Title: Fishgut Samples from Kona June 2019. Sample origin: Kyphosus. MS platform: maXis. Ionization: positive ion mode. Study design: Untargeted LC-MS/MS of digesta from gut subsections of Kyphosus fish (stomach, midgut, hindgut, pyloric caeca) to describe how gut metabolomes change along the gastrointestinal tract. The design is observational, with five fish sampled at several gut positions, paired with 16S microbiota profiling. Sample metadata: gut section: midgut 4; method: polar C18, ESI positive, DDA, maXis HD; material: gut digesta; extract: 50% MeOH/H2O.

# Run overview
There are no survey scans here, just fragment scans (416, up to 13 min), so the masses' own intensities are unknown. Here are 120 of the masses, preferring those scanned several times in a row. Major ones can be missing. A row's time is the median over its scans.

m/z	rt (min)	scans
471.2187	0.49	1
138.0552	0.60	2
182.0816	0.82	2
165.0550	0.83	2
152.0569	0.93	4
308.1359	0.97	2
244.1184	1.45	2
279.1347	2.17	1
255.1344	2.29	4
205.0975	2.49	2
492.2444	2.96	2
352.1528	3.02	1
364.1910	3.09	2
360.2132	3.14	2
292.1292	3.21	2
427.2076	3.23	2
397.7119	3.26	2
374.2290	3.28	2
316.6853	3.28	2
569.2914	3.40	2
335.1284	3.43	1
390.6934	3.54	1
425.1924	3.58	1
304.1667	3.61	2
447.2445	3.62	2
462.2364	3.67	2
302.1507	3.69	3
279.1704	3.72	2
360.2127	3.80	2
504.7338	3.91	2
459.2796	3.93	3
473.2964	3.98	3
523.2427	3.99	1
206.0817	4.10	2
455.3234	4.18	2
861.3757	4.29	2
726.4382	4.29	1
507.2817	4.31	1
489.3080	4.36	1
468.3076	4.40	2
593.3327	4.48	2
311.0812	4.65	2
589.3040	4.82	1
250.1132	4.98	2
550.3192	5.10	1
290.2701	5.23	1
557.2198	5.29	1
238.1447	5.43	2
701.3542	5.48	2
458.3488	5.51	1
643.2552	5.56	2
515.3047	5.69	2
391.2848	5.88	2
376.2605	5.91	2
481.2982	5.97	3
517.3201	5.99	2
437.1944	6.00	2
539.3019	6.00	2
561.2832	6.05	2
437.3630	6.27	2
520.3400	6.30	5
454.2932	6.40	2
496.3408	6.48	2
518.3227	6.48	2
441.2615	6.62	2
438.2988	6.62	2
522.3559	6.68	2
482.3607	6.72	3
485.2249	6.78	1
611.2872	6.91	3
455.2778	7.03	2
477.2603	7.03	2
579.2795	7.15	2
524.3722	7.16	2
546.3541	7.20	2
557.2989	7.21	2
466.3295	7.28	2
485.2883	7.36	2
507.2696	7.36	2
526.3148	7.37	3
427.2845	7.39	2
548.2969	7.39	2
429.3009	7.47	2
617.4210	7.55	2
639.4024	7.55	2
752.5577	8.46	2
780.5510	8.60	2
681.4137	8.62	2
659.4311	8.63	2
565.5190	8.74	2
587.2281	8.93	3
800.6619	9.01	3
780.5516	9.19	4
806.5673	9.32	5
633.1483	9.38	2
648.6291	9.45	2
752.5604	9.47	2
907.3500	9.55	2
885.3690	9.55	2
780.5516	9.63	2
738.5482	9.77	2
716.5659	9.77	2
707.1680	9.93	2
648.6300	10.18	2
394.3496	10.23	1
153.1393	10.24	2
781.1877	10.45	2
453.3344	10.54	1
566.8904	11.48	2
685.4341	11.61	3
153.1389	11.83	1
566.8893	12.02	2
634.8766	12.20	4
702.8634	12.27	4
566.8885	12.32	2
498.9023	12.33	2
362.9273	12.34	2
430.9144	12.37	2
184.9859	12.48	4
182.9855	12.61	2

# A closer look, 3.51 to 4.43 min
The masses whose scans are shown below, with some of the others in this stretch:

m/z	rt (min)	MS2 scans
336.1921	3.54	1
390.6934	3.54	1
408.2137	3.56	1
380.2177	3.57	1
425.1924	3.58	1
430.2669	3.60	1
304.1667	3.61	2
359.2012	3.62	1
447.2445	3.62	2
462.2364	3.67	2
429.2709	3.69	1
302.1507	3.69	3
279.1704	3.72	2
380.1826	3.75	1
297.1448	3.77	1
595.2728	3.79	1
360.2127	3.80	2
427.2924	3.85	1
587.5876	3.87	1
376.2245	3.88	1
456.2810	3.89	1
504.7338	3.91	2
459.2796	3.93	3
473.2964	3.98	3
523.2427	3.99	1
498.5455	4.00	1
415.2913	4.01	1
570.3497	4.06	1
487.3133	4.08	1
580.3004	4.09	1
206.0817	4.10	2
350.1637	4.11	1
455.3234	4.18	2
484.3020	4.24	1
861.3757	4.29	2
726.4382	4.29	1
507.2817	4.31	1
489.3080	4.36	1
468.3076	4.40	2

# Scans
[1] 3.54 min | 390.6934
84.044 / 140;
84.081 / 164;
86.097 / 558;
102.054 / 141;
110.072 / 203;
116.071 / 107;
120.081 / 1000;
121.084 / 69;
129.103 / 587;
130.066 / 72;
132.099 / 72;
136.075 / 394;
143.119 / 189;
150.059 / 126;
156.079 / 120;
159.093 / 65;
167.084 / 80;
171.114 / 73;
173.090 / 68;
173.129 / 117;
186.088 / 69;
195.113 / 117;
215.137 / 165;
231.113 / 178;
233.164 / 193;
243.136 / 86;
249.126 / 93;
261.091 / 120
Low-mass fragments fit 130.066 C9H8N+, 129.103 C6H13N2O+, 120.081 C8H10N+, 116.071 C5H10NO2+, 86.097 C5H12N+, 84.081 C5H10N+, 84.044 C4H6NO+. No formula scored well. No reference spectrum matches.

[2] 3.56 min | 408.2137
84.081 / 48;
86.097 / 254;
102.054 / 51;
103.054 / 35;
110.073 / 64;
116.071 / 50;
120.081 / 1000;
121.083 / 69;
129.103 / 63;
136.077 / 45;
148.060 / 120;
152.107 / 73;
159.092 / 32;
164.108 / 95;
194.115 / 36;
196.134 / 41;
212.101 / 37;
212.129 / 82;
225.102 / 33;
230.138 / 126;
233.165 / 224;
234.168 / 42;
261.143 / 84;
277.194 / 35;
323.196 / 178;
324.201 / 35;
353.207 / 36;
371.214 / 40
Likely formula C20H29N3O6 ([M+H]+, ion C20H30N3O6+).
Chance of each structure for C20H29N3O6 [M+H]+: Leu-Phe-Glu, CC(C)CC(N)C(=O)NC(Cc1ccccc1)C(=O)NC(CCC(=O)O)C(=O)O 7%; Phe-Leu-Glu, CC(C)CC(NC(=O)C(N)Cc1ccccc1)C(=O)NC(CCC(=O)O)C(=O)O 7%; other 86%
Assigned peaks: m/z 323.196 C17H27N2O4+ (loss of C3H3NO2); m/z 233.165 C14H21N2O+; m/z 230.138 C11H20NO4+; m/z 212.129 C11H18NO3+; m/z 196.134 C11H18NO2+; m/z 164.108 C10H14NO+; m/z 152.107 C9H14NO+; m/z 136.077 C8H10NO+; m/z 129.103 C6H13N2O+; m/z 120.081 C8H10N+; m/z 116.071 C5H10NO2+; m/z 102.054 C4H8NO2+; m/z 86.097 C5H12N+; m/z 84.081 C5H10N+

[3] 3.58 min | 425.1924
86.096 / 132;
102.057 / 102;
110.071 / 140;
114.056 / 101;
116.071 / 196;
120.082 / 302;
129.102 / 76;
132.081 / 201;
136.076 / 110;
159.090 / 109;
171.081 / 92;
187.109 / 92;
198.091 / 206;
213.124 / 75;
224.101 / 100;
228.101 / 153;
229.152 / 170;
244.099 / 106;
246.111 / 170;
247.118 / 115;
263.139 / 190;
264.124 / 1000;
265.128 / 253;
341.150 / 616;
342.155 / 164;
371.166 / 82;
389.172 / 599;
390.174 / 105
Likely formula C20H28N2O8 ([M+H]+, ion C20H29N2O8+).
Chance of each structure for C20H28N2O8 [M+H]+: O=C(CNC(Cc1ccccc1)C(=O)N1CCCC1C(=O)O)C(O)C(O)C(O)CO (in silico) 19%; O=C(O)C1CCCN1C(=O)C(Cc1ccccc1)NCC1(O)OC(CO)C(O)C1O (in silico) 4%; other 77%
Assigned peaks: m/z 389.172 C20H25N2O6+ (loss of 2 H2O); m/z 341.150 C19H21N2O4+; m/z 264.124 C14H18NO4+; m/z 263.139 C14H19N2O3+; m/z 247.118 C11H19O6+; m/z 244.099 C17H12N2+•; m/z 228.101 C14H14NO2+; m/z 213.124 C10H17N2O3+; m/z 198.091 C13H12NO+; m/z 171.081 C12H11O+; m/z 136.076 C8H10NO+; m/z 132.081 C9H10N+; m/z 129.102 C6H13N2O+; m/z 116.071 C5H10NO2+; m/z 114.056 C5H8NO2+; m/z 86.096 C5H12N+

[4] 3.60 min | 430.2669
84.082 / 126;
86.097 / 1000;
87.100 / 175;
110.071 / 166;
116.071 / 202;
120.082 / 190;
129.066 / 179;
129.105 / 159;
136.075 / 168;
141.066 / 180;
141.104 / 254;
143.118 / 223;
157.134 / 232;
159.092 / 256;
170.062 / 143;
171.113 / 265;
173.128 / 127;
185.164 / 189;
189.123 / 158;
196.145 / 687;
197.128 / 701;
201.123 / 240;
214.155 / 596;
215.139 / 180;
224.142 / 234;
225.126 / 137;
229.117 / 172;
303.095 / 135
Likely formula C19H35N5O6 ([M+H]+, ion C19H36N5O6+).
Chance of each structure for C19H35N5O6 [M+H]+: CC(C)CC(NC(=O)C(N)CCC(N)=O)C(=O)NC(CC(C)C)C(=O)NCC(=O)O 15%; other 85%
Assigned peaks: m/z 229.117 C8H15N5O3+•; m/z 225.126 C14H15N3+•; m/z 224.142 C13H20O3+•; m/z 215.139 C10H19N2O3+; m/z 214.155 C10H20N3O2+; m/z 201.123 C9H17N2O3+; m/z 197.128 C8H15N5O+•; m/z 196.145 C10H18N3O+; m/z 173.128 C8H17N2O2+; m/z 171.113 C8H15N2O2+; m/z 159.092 C10H11N2+; m/z 157.134 C8H17N2O+; m/z 143.118 C7H15N2O+; m/z 141.066 C6H9N2O2+; m/z 136.075 C8H10NO+; m/z 129.066 C5H9N2O2+; m/z 116.071 C5H10NO2+; m/z 110.071 C5H8N3+; m/z 86.097 C5H12N+

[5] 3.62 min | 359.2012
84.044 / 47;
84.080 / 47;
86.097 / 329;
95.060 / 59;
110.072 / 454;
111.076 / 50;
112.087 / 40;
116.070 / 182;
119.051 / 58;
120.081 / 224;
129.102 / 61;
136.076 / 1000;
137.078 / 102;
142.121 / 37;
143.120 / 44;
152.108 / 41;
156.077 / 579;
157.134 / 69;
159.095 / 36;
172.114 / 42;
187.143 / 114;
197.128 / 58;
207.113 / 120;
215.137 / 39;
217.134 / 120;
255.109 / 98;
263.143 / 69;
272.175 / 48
Low-mass fragments fit 136.076 C8H10NO+, 120.081 C8H10N+, 116.070 C5H10NO2+, 86.097 C5H12N+. No formula scored well. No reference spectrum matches.

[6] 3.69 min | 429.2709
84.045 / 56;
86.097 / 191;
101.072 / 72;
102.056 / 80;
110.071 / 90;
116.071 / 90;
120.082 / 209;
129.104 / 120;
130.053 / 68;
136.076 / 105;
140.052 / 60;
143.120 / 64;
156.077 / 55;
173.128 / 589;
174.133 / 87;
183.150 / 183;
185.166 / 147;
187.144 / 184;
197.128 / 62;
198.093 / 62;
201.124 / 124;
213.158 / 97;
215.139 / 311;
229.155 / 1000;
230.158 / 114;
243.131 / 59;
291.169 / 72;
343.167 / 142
Likely formula C20H36N4O6 ([M+H]+, ion C20H37N4O6+).
Chance of each structure for C20H36N4O6 [M+H]+: CCC(C)C(NC(=O)C1CCCN1C(=O)C(NC(=O)C(N)C(C)O)C(C)C)C(=O)O (in silico) 7%; CC(C)CC(NC(=O)C1CCCN1C(=O)C(NC(=O)C(N)C(C)O)C(C)C)C(=O)O (in silico) 6%; other 87%
Assigned peaks: m/z 243.131 C6H19N4O6+; m/z 229.155 C11H21N2O3+; m/z 215.139 C10H19N2O3+; m/z 201.124 C9H17N2O3+; m/z 197.128 C10H17N2O2+; m/z 187.144 C9H19N2O2+; m/z 183.150 C10H19N2O+; m/z 173.128 C8H17N2O2+; m/z 156.077 C6H10N3O2+; m/z 136.076 C8H10NO+; m/z 120.082 C8H10N+; m/z 116.071 C5H10NO2+; m/z 110.071 C5H8N3+; m/z 102.056 C4H8NO2+; m/z 101.072 C4H9N2O+; m/z 86.097 C5H12N+; m/z 84.045 C4H6NO+

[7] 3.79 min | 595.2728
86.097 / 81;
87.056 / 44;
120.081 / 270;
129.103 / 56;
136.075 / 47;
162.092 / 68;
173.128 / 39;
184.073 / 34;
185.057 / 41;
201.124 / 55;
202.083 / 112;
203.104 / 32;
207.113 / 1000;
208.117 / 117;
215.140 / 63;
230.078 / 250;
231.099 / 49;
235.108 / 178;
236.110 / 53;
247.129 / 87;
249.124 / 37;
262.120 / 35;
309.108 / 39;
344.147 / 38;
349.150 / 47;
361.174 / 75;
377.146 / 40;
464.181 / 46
Low-mass fragments fit 129.103 C6H13N2O+, 120.081 C8H10N+, 86.097 C5H12N+. No formula scored well. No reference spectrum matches.

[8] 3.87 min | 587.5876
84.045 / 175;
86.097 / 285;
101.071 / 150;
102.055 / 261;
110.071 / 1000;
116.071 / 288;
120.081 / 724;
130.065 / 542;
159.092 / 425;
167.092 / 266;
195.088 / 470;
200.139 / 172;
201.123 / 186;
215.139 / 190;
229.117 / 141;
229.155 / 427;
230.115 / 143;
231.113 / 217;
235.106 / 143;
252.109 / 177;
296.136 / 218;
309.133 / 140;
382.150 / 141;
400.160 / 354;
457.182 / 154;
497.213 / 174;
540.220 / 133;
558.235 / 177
Low-mass fragments fit 159.092 C10H11N2+, 130.065 C9H8N+, 120.081 C8H10N+, 116.071 C5H10NO2+, 110.071 C5H8N3+, 102.055 C4H8NO2+, 101.071 C4H9N2O+, 86.097 C5H12N+, 84.045 C4H6NO+. No formula scored well. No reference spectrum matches.

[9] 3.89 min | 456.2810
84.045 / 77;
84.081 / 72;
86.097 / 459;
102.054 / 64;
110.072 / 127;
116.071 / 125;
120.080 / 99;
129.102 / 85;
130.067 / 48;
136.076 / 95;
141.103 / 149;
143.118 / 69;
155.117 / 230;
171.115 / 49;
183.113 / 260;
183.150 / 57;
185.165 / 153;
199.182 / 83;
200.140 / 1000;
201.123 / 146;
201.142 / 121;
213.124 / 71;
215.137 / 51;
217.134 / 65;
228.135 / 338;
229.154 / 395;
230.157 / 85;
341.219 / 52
Likely formula C21H37N5O6 ([M+H]+, ion C21H38N5O6+).
Chance of each structure for C21H37N5O6 [M+H]+: CC(C)CC(NC(=O)C(N)CC(N)=O)C(=O)NC(CC(C)C)C(=O)N1CCCC1C(=O)O (in silico) 5%; CCC(C)C(NC(=O)C(N)CC(N)=O)C(=O)NC(CC(C)C)C(=O)N1CCCC1C(=O)O (in silico) 4%; CCC(C)C(NC(=O)C(CC(C)C)NC(=O)C(N)CC(N)=O)C(=O)N1CCCC1C(=O)O (in silico) 3%; other 88%
Assigned peaks: m/z 341.219 C16H29N4O4+; m/z 228.135 C10H18N3O3+; m/z 217.134 C13H17N2O+; m/z 213.124 C10H17N2O3+; m/z 201.123 C9H17N2O3+; m/z 200.140 C9H18N3O2+; m/z 199.182 C11H23N2O+; m/z 185.165 C10H21N2O+; m/z 183.150 C10H19N2O+; m/z 183.113 C9H15N2O2+; m/z 143.118 C7H15N2O+; m/z 141.103 C7H13N2O+; m/z 136.076 C8H10NO+; m/z 129.102 C6H13N2O+; m/z 120.080 C8H10N+; m/z 116.071 C5H10NO2+; m/z 110.072 C5H8N3+; m/z 86.097 C5H12N+; m/z 84.081 C5H10N+; m/z 84.045 C4H6NO+

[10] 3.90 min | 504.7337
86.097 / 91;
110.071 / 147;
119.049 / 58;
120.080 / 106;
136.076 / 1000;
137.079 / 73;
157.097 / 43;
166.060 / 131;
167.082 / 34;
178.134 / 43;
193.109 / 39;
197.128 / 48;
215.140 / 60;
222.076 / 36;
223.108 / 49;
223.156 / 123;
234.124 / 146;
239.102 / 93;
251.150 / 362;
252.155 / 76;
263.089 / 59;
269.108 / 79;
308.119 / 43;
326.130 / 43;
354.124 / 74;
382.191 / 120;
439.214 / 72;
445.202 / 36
Low-mass fragments fit 120.080 C8H10N+, 110.071 C5H8N3+, 86.097 C5H12N+. No formula scored well. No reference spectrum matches.

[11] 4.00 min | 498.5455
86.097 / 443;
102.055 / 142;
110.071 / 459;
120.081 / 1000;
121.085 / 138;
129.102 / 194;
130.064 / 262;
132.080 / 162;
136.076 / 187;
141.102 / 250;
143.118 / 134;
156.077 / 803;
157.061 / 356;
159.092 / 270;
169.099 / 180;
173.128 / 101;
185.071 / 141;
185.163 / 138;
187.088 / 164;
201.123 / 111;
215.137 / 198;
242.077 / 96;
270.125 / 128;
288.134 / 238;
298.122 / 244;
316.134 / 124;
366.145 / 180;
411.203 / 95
Low-mass fragments fit 159.092 C10H11N2+, 157.061 C6H9N2O3+, 143.118 C7H15N2O+, 136.076 C8H10NO+, 132.080 C9H10N+, 120.081 C8H10N+, 110.071 C5H8N3+, 102.055 C4H8NO2+, 86.097 C5H12N+. No formula scored well. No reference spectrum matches.

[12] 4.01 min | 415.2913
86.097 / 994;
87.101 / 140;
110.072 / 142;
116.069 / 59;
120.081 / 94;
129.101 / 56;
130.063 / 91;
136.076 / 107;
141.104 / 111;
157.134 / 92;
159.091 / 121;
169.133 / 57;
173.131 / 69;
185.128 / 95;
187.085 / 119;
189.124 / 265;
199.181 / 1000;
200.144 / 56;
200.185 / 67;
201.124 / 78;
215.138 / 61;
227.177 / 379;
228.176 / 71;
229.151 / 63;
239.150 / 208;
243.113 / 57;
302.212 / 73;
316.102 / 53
Likely formula C20H38N4O5 ([M+H]+, ion C20H39N4O5+). Class: Polypeptides.
Assigned peaks: m/z 302.212 C19H28NO2+; m/z 239.150 C11H19N4O2+; m/z 228.176 C16H22N+; m/z 215.138 C10H19N2O3+; m/z 201.124 C9H17N2O3+; m/z 200.144 C14H18N+; m/z 199.181 C11H23N2O+; m/z 189.124 C8H17N2O3+; m/z 185.128 C9H17N2O2+; m/z 169.133 C9H17N2O+; m/z 159.091 C10H11N2+; m/z 157.134 C8H17N2O+; m/z 136.076 C8H10NO+; m/z 120.081 C8H10N+; m/z 110.072 C5H8N3+; m/z 86.097 C5H12N+

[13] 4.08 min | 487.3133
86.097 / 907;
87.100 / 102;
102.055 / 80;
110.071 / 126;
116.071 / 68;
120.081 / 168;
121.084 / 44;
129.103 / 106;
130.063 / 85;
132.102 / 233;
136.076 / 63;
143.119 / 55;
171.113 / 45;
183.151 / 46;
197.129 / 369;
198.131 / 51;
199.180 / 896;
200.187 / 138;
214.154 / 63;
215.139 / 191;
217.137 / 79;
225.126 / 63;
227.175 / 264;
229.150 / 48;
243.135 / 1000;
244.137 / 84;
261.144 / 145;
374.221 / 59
Likely formula C23H42N4O7 ([M+H]+, ion C23H43N4O7+).
Assigned peaks: m/z 261.144 C11H21N2O5+; m/z 243.135 C11H19N2O4+; m/z 227.175 C12H23N2O2+; m/z 215.139 C10H19N2O3+; m/z 214.154 C10H20N3O2+; m/z 199.180 C11H23N2O+; m/z 197.129 C10H17N2O2+; m/z 171.113 C8H15N2O2+; m/z 143.119 C7H15N2O+; m/z 136.076 C8H10NO+; m/z 132.102 C6H14NO2+; m/z 129.103 C6H13N2O+; m/z 120.081 C8H10N+; m/z 116.071 C5H10NO2+; m/z 110.071 C5H8N3+; m/z 102.055 C4H8NO2+; m/z 86.097 C5H12N+

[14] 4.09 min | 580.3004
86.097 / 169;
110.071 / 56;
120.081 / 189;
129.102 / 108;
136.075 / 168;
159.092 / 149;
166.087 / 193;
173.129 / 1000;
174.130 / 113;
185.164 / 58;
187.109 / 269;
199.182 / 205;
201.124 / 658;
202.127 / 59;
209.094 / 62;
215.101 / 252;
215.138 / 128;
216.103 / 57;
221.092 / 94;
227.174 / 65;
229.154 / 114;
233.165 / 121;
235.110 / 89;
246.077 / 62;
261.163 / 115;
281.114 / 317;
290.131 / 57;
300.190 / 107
Likely formula C27H41N5O9 ([M+H]+, ion C27H42N5O9+).
Chance of each structure for C27H41N5O9 [M+H]+: CC(C)CC(NC(=O)C(N)CO)C(=O)NC(C(=O)NC(CC(=O)O)C(=O)NC(Cc1ccccc1)C(=O)O)C(C)C (in silico) 7%; CCC(C)C(NC(=O)C(N)CO)C(=O)NC(C(=O)NC(CC(=O)O)C(=O)NC(Cc1ccccc1)C(=O)O)C(C)C (in silico) 4%; other 89%
Assigned peaks: m/z 290.131 C6H20N5O8+; m/z 281.114 C13H17N2O5+; m/z 261.163 C20H21+; m/z 233.165 C14H21N2O+; m/z 229.154 C11H21N2O3+; m/z 221.092 C11H13N2O3+; m/z 215.101 C7H13N5O3+•; m/z 201.124 C9H17N2O3+; m/z 199.182 C11H23N2O+; m/z 187.109 C8H15N2O3+; m/z 185.164 C10H21N2O+; m/z 173.129 C8H17N2O2+; m/z 166.087 C9H12NO2+; m/z 159.092 C10H11N2+; m/z 136.075 C8H10NO+; m/z 129.102 C6H13N2O+; m/z 120.081 C8H10N+; m/z 110.071 C5H8N3+; m/z 86.097 C5H12N+

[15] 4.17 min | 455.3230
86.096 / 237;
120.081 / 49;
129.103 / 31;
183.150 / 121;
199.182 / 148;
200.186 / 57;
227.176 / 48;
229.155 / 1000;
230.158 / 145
The ion is C23H43N4O5+. Class: Polypeptides.
Assigned peaks: m/z 229.155 C11H21N2O3+; m/z 227.176 C12H23N2O2+; m/z 183.150 C10H19N2O+; m/z 120.081 C8H10N+; m/z 86.096 C5H12N+

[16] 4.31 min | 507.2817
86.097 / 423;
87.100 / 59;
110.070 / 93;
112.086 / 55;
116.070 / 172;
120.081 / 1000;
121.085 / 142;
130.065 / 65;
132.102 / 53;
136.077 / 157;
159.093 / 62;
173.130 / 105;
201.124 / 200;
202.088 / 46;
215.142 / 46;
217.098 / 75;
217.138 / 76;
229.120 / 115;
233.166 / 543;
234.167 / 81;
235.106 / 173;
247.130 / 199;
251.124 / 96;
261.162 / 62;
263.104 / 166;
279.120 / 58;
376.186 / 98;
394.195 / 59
Likely formula C25H38N4O7 ([M+H]+, ion C25H39N4O7+).
Assigned peaks: m/z 376.186 C19H26N3O5+; m/z 279.120 C10H19N2O7+; m/z 263.104 C13H15N2O4+; m/z 251.124 C9H19N2O6+; m/z 247.130 C10H19N2O5+; m/z 233.166 C14H21N2O+; m/z 217.098 C12H13N2O2+; m/z 202.088 C12H12NO2+; m/z 201.124 C9H17N2O3+; m/z 159.093 C10H11N2+; m/z 136.077 C8H10NO+; m/z 132.102 C6H14NO2+; m/z 130.065 C9H8N+; m/z 120.081 C8H10N+; m/z 116.070 C5H10NO2+; m/z 112.086 C5H10N3+; m/z 86.097 C5H12N+

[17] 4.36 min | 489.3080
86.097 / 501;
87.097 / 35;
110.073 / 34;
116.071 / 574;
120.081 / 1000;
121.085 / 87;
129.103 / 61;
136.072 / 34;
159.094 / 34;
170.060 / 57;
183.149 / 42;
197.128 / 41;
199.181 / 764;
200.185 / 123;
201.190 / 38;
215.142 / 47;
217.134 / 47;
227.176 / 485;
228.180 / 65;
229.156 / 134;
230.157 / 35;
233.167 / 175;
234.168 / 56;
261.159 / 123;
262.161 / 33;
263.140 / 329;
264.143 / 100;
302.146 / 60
Likely formula C26H40N4O5 ([M+H]+, ion C26H41N4O5+).
Chance of each structure for C26H40N4O5 [M+H]+: CCC(C)C(NC(=O)C(N)CC(C)C)C(=O)NC(Cc1ccccc1)C(=O)N1CCCC1C(=O)O (in silico) 7%; CC(C)CC(N)C(=O)NC(CC(C)C)C(=O)NC(Cc1ccccc1)C(=O)N1CCCC1C(=O)O (in silico) 7%; other 86%
Assigned peaks: m/z 263.140 C14H19N2O3+; m/z 229.156 C11H21N2O3+; m/z 227.176 C12H23N2O2+; m/z 217.134 C13H17N2O+; m/z 199.181 C11H23N2O+; m/z 197.128 C10H17N2O2+; m/z 183.149 C10H19N2O+; m/z 170.060 C11H8NO+; m/z 129.103 C6H13N2O+; m/z 120.081 C8H10N+; m/z 116.071 C5H10NO2+; m/z 86.097 C5H12N+

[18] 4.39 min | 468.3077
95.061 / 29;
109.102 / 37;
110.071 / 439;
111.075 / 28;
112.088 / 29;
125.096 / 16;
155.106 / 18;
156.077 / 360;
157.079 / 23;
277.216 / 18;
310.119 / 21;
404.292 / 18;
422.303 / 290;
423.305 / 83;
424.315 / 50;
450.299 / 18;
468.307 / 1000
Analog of *NC(Cc1cnc[nH]1)C(=O)O with * = one 13:1 alkyl chain; mass difference +132.0423, +C5H8O4. Likely C24H41N3O6, observed as [M+H]+. The scaffold is a hypothesis.
Assigned peaks: m/z 468.307 C24H42N3O6+ (precursor); m/z 422.303 C23H40N3O4+ (loss of CH2O2); m/z 156.077 C6H10N3O2+; m/z 112.088 C5H10N3+; m/z 110.071 C5H8N3+; m/z 95.061 C5H7N2+

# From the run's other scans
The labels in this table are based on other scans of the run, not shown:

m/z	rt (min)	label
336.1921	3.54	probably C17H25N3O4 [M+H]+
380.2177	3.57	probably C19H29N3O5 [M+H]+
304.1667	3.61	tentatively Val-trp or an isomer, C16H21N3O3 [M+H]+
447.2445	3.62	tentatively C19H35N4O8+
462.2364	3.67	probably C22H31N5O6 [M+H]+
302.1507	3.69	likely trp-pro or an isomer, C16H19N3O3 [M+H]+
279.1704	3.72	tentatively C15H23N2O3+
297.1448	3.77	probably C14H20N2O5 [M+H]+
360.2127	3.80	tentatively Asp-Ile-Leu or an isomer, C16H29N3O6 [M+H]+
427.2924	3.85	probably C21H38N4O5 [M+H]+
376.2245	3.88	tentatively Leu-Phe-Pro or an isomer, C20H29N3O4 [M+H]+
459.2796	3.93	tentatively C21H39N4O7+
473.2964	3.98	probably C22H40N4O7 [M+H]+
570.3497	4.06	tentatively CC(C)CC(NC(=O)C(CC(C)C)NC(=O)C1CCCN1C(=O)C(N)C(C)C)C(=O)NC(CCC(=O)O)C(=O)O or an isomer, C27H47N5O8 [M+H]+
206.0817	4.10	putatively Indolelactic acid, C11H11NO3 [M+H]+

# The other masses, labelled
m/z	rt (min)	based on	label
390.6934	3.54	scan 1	unknown
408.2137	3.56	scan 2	probably C20H29N3O6 [M+H]+
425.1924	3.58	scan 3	probably C20H28N2O8 [M+H]+
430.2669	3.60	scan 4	probably C19H35N5O6 [M+H]+
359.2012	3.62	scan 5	unknown
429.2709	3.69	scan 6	probably C20H36N4O6 [M+H]+
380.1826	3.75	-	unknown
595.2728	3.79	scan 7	unknown
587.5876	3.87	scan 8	unknown
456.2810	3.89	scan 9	probably C21H37N5O6 [M+H]+
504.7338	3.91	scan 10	unknown
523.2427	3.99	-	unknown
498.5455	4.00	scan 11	unknown
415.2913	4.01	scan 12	probably C20H38N4O5 [M+H]+
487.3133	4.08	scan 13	probably C23H42N4O7 [M+H]+
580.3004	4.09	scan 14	probably C27H41N5O9 [M+H]+
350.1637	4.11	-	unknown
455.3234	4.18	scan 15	C23H43N4O5+
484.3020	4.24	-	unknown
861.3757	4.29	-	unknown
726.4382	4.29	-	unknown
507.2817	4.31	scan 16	probably C25H38N4O7 [M+H]+
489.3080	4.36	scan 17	probably C26H40N4O5 [M+H]+
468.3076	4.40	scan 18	probably C24H41N3O6 [M+H]+